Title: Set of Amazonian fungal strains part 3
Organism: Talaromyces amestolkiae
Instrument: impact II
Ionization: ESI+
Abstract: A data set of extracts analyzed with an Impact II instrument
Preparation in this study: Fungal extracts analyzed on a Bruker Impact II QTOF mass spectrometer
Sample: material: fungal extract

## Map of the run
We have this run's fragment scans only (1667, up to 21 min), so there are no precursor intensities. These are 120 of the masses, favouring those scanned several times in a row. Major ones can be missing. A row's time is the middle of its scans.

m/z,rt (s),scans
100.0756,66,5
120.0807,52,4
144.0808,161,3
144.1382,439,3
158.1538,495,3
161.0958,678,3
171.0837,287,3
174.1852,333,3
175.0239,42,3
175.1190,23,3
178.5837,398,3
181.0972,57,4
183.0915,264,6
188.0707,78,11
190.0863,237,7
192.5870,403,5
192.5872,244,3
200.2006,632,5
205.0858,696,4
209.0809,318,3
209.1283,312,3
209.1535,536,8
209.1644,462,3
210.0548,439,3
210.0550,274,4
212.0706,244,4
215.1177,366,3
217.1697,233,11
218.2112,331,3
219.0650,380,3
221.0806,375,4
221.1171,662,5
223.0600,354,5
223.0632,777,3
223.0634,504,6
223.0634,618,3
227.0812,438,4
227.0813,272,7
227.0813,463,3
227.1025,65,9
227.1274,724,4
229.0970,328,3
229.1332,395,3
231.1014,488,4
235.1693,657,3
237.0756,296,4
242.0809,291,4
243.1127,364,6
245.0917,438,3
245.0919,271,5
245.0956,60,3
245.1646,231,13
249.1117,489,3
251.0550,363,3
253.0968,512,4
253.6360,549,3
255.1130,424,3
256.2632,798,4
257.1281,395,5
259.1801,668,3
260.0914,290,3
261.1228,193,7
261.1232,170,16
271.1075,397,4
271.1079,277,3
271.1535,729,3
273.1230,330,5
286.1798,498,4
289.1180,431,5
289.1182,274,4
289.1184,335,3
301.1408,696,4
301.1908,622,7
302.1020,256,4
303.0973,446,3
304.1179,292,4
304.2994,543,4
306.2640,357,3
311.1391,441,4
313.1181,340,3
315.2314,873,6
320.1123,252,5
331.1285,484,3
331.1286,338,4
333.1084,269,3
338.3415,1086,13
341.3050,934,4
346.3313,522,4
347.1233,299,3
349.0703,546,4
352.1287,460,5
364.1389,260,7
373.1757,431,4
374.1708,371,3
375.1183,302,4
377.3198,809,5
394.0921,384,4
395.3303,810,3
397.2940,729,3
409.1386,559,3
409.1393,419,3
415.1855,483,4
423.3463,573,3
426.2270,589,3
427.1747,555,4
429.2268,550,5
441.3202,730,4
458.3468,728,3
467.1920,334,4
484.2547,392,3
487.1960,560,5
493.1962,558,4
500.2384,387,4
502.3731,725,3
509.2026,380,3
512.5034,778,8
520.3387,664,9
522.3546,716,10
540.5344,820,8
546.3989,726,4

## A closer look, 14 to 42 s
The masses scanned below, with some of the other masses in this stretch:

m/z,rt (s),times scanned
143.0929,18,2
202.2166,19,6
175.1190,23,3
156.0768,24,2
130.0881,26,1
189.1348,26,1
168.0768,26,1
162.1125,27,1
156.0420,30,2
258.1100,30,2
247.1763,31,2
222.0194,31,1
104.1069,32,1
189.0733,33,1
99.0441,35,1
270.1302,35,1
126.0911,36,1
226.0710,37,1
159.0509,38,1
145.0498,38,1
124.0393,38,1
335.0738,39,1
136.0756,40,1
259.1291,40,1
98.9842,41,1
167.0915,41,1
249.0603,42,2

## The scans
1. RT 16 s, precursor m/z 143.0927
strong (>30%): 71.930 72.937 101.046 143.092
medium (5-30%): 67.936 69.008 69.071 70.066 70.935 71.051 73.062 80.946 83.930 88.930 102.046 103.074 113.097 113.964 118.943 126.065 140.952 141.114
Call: Neutral losses: NH3 to 126.065, C3H6 to 101.046. Low-mass fragments fit 113.097 C7H13O+, 70.066 C4H8N+. Often a marker: 70.066 (proline immonium); isomers are possible. No formula scored well. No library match.

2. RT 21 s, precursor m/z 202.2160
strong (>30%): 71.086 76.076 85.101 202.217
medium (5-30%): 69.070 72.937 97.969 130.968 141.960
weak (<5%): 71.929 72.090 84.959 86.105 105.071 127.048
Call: Ion C12H28NO+, likely [M+H]+ of C12H27NO; structure open. (p = 0.86).
Annotated peaks:
- 69.070 C5H9+
- 71.086 C5H11+
- 76.076 C3H10NO+
- 85.101 C6H13+
- 202.217 precursor

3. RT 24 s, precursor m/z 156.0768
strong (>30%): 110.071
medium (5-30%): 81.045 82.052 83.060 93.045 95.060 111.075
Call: [M+H]+ of histidine (C6H9N3O2); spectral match. n1c[nH]c(CC(N)C(=O)O)c1. Class: Organic acids and derivatives > Carboxylic acids and derivatives.
Annotated peaks:
- 81.045 C4H5N2+ loss of C2H5NO2
- 83.060 C4H7N2+ loss of C2H3NO2
- 93.045 C5H5N2+ loss of CH5NO2
- 95.060 C5H7N2+ loss of CH3NO2
- 110.071 C5H8N3+ histidine immonium

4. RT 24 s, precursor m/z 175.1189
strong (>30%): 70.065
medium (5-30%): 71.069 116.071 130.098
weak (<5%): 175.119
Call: Likely Arginine, NC(N)=NCCCC(N)C(=O)O (C6H14N4O2, [M+H]+). (p = 0.85). Likely class: Carboxylic acids and derivatives.
Ranked candidates for C6H14N4O2 [M+H]+:
- Arginine, NC(N)=NCCCC(N)C(=O)O, p=0.85
- other, p=0.15
Annotated peaks:
- 70.065 C4H8N+
- 116.071 C5H10NO2+ loss of CH5N3
- 130.098 C5H12N3O+ loss of CH3NO
- 175.119 precursor

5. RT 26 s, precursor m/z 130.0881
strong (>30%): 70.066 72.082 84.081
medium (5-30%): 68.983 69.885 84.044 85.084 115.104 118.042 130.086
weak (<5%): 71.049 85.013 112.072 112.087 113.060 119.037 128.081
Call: Low-mass fragments fit 84.081 C5H10N+, 84.044 C4H6NO+, 72.082 C4H10N+, 70.066 C4H8N+. Often a marker: 84.081 (lysine or pipecolate immonium), 84.044 (glutamate or glutamine fragment), 70.066 (proline immonium); isomers are possible. No formula scored well. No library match.

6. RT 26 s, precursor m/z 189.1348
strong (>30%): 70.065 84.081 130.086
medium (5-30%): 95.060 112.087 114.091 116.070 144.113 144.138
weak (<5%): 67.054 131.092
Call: The ion is C7H17N4O2+. (p = 1.00). Likely class: Carboxylic acids and derivatives.
Annotated peaks:
- 67.054 C5H7+
- 70.065 C4H8N+
- 84.081 C5H10N+
- 95.060 C5H7N2+
- 112.087 C5H10N3+ loss of C2H7NO2
- 114.091 C6H12NO+ loss of CH5N3O
- 116.070 C5H10NO2+ loss of C2H7N3
- 130.086 C6H12NO2+ loss of CH5N3
- 144.113 C6H14N3O+ loss of CH3NO

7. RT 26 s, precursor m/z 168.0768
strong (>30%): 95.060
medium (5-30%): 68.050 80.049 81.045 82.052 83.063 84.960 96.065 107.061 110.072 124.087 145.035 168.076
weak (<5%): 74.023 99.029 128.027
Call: Likely Spinacine, O=C(O)C1Cc2[nH]cnc2CN1 (C7H9N3O2, [M+H]+). (p = 0.80). Likely class: Carboxylic acids and derivatives.
Ranked candidates for C7H9N3O2 [M+H]+:
- Spinacine, O=C(O)C1Cc2[nH]cnc2CN1, p=0.80
- other, p=0.20
Annotated peaks:
- 68.050 C4H6N+
- 80.049 C5H6N+ loss of C2H4N2O2
- 81.045 C4H5N2+ loss of C3H5NO2
- 95.060 C5H7N2+ loss of C2H3NO2
- 107.061 C6H7N2+ loss of CH3NO2
- 110.072 C5H8N3+ histidine immonium
- 124.087 C6H10N3+ loss of CO2
- 168.076 precursor

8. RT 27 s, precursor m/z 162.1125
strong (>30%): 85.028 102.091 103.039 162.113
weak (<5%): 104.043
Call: The ion is C7H16NO3+. (p = 1.00).
Annotated peaks:
- 85.028 C4H5O2+
- 102.091 C5H12NO+ loss of C2H4O2
- 103.039 C4H7O3+ loss of C3H9N
- 162.113 precursor

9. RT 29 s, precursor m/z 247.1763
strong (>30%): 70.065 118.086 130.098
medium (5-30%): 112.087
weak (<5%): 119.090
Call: Formula candidates: C10H23N4O3+, score 0.67. If right, neutral C10H22N4O3, [M+H]+. If C10H23N4O3+: peaks explained: 130.098 C5H12N3O+, 118.086 C5H12NO2+, 112.087 C5H10N3+, 70.065 C4H8N+. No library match.

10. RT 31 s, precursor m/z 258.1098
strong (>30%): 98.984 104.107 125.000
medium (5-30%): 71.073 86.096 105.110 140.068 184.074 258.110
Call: C8H21NO6P, seen as [M]+. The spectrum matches Glycero-3-phosphocholine, C[N+](C)(C)CCOP(=O)(O)OCC(O)CO (MSI level 2). Class: Lipids and lipid-like molecules / Glycerophospholipids.
Annotated peaks:
- 86.096 C5H12N+
- 98.984 H4O4P+
- 104.107 C5H14NO+
- 125.000 C2H6O4P+
- 184.074 C5H15NO4P+ loss of C3H6O2
- 258.110 precursor

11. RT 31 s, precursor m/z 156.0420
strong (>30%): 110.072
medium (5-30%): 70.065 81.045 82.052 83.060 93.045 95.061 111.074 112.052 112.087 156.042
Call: Neutral losses: CO2 to 112.052. Low-mass fragments fit 93.045 C5H5N2+, 81.045 C4H5N2+. No formula scored well. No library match.

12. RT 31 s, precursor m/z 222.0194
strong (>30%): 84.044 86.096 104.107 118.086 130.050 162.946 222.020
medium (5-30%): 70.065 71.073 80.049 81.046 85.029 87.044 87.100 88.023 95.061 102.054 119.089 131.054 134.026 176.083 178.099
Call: Tentative composition C5H13KNO4S+. The call may need more than this one scan. (p = 0.67).
Ranked candidates for C5H13NO4S [M+K]+:
- choline sulfate, C[N+](C)(C)CCOS(=O)(=O)[O-], p=0.46
- other, p=0.54
Annotated peaks:
- 70.065 C4H8N+
- 80.049 C5H6N+
- 84.044 C4H6NO+
- 85.029 C4H5O2+
- 86.096 C5H12N+
- 87.044 C4H7O2+
- 102.054 C4H8NO2+
- 118.086 C5H12NO2+
- 130.050 C5H8NO3+
- 134.026 C4H8NO2S+
- 162.946 C2H4KO4S+ loss of C3H9N
- 222.020 precursor

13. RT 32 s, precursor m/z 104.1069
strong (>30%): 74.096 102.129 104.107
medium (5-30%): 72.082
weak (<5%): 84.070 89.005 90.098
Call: Tentative composition C5H14NO+. Possibly formed in the source.

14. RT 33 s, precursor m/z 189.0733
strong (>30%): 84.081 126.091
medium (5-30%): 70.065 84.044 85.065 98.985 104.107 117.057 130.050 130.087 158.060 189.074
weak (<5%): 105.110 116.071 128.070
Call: Low-mass fragments fit 130.050 C5H8NO3+, 84.081 C5H10N+, 84.044 C4H6NO+, 70.065 C4H8N+. Often a marker: 84.081 (lysine or pipecolate immonium); isomers are possible. No formula scored well. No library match.

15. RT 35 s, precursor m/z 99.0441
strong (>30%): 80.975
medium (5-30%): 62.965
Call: Tentative composition C5H7O2+.

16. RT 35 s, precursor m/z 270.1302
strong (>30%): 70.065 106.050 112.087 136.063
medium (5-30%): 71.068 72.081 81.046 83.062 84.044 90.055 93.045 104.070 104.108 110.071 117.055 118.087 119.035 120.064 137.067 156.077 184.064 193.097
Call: Low-mass fragments fit 119.035 C5H3N4+, 118.087 C5H12NO2+, 117.055 C5H9O3+, 110.071 C5H8N3+, 106.050 C3H8NO3+, 104.108 C5H14NO+, 104.070 C4H10NO2+, 90.055 C3H8NO2+, 84.044 C4H6NO+, 72.081 C4H10N+, 70.065 C4H8N+. Often a marker: 110.071 (histidine immonium), 104.108 (choline), 70.065 (proline immonium); isomers are possible. No formula scored well. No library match.

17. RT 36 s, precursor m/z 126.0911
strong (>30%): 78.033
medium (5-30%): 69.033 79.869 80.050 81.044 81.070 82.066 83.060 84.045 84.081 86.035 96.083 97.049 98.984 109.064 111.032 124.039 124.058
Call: Ion C7H12NO+, likely [M+H]+ of C7H11NO; structure open. (p = 0.92).
Ranked candidates for C7H11NO [M+H]+:
- 3-Quinuclidone, O=C1CN2CCC1CC2, p=0.16
- 5-methyl-1,3,6,6a-tetrahydrofuro[3,4-c]pyrrole, CN1C=C2COCC2C1, p=0.09
- 6-Acetyl-2,3,4,5-tetrahydropyridine, CC(=O)C1=NCCCC1, p=0.08
- other, p=0.67
Annotated peaks:
- 78.033 C5H4N+
- 80.050 C5H6N+ loss of C2H6O
- 81.070 C6H9+ loss of CH3NO
- 82.066 C5H8N+ loss of C2H4O
- 84.045 C4H6NO+ loss of C3H6
- 84.081 C5H10N+ loss of C2H2O

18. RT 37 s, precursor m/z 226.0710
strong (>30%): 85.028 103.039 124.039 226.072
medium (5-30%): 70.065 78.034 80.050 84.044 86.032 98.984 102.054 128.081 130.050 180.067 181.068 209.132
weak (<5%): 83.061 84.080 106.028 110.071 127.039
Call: Tentative composition C10H12NO5+. (p = 0.64).
Annotated peaks:
- 70.065 C4H8N+
- 78.034 C5H4N+
- 80.050 C5H6N+
- 84.044 C4H6NO+
- 85.028 C4H5O2+
- 102.054 C4H8NO2+
- 103.039 C4H7O3+
- 106.028 C6H4NO+
- 124.039 C6H6NO2+
- 127.039 C6H7O3+ loss of C4H5NO2
- 130.050 C5H8NO3+ loss of C5H4O2
- 226.072 precursor

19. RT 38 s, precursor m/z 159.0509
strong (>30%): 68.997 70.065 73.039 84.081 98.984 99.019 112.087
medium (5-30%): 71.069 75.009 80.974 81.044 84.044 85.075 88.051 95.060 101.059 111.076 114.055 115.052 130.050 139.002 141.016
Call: Tentative composition C4H7N4O3+. Much of the strong signal is not assigned to this ion.

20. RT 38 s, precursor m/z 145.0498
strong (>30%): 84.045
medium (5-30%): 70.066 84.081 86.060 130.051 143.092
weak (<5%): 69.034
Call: Tentative composition C6H9O4+. Another ion of the same compound would help confirm this. Much of the strong signal is not assigned to this ion.

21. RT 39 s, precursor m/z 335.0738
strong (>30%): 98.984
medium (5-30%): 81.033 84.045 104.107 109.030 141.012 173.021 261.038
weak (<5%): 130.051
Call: Neutral losses: C6H10O5 to 173.021. Low-mass fragments fit 104.107 C5H14NO+, 84.045 C4H6NO+. No formula scored well. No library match.

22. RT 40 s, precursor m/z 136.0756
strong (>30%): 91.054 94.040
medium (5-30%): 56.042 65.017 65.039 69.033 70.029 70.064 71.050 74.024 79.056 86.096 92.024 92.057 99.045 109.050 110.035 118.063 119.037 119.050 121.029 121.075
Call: The ion is C8H10NO+. (p = 1.00).
Annotated peaks:
- 65.039 C5H5+ loss of C3H5NO
- 69.033 C4H5O+ loss of C4H5N
- 70.029 C3H4NO+ loss of C5H6
- 71.050 C4H7O+ loss of C4H3N
- 91.054 C7H7+ loss of CH3NO
- 94.040 C6H6O+•

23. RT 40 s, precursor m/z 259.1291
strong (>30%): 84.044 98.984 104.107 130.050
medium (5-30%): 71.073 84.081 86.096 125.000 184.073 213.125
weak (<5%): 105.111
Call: Low-mass fragments fit 130.050 C5H8NO3+, 104.107 C5H14NO+, 86.096 C5H12N+, 84.081 C5H10N+, 84.044 C4H6NO+. Often a marker: 104.107 (choline), 84.044 (glutamate or glutamine fragment); isomers are possible. No formula scored well. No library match.

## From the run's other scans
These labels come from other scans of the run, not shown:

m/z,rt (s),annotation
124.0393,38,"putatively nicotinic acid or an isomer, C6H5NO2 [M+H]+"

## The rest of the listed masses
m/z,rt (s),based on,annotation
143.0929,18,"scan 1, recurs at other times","unknown (perhaps background, or a peak's tail)"
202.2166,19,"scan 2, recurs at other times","probably C12H27NO [M+H]+ (perhaps background, or a peak's tail)"
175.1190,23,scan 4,"likely Arginine, C6H14N4O2 [M+H]+"
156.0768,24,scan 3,"putatively histidine, C6H9N3O2 [M+H]+"
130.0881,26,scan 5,unknown
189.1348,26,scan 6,C7H17N4O2+
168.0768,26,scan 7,"likely Spinacine, C7H9N3O2 [M+H]+"
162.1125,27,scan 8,C7H16NO3+
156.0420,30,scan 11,unknown
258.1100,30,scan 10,"putatively Glycero-3-phosphocholine, C8H21NO6P [M]+"
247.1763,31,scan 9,unknown
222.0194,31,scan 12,tentatively C5H13KNO4S+
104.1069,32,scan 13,tentatively C5H14NO+
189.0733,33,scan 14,unknown
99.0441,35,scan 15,tentatively C5H7O2+
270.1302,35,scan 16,unknown
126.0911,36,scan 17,probably C7H11NO [M+H]+
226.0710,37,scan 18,tentatively C10H12NO5+
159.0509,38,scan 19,tentatively C4H7N4O3+ (the spectrum may be mixed)
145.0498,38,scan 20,tentatively C6H9O4+ (the spectrum may be mixed)
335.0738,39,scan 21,unknown
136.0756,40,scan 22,C8H10NO+
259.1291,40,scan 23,unknown
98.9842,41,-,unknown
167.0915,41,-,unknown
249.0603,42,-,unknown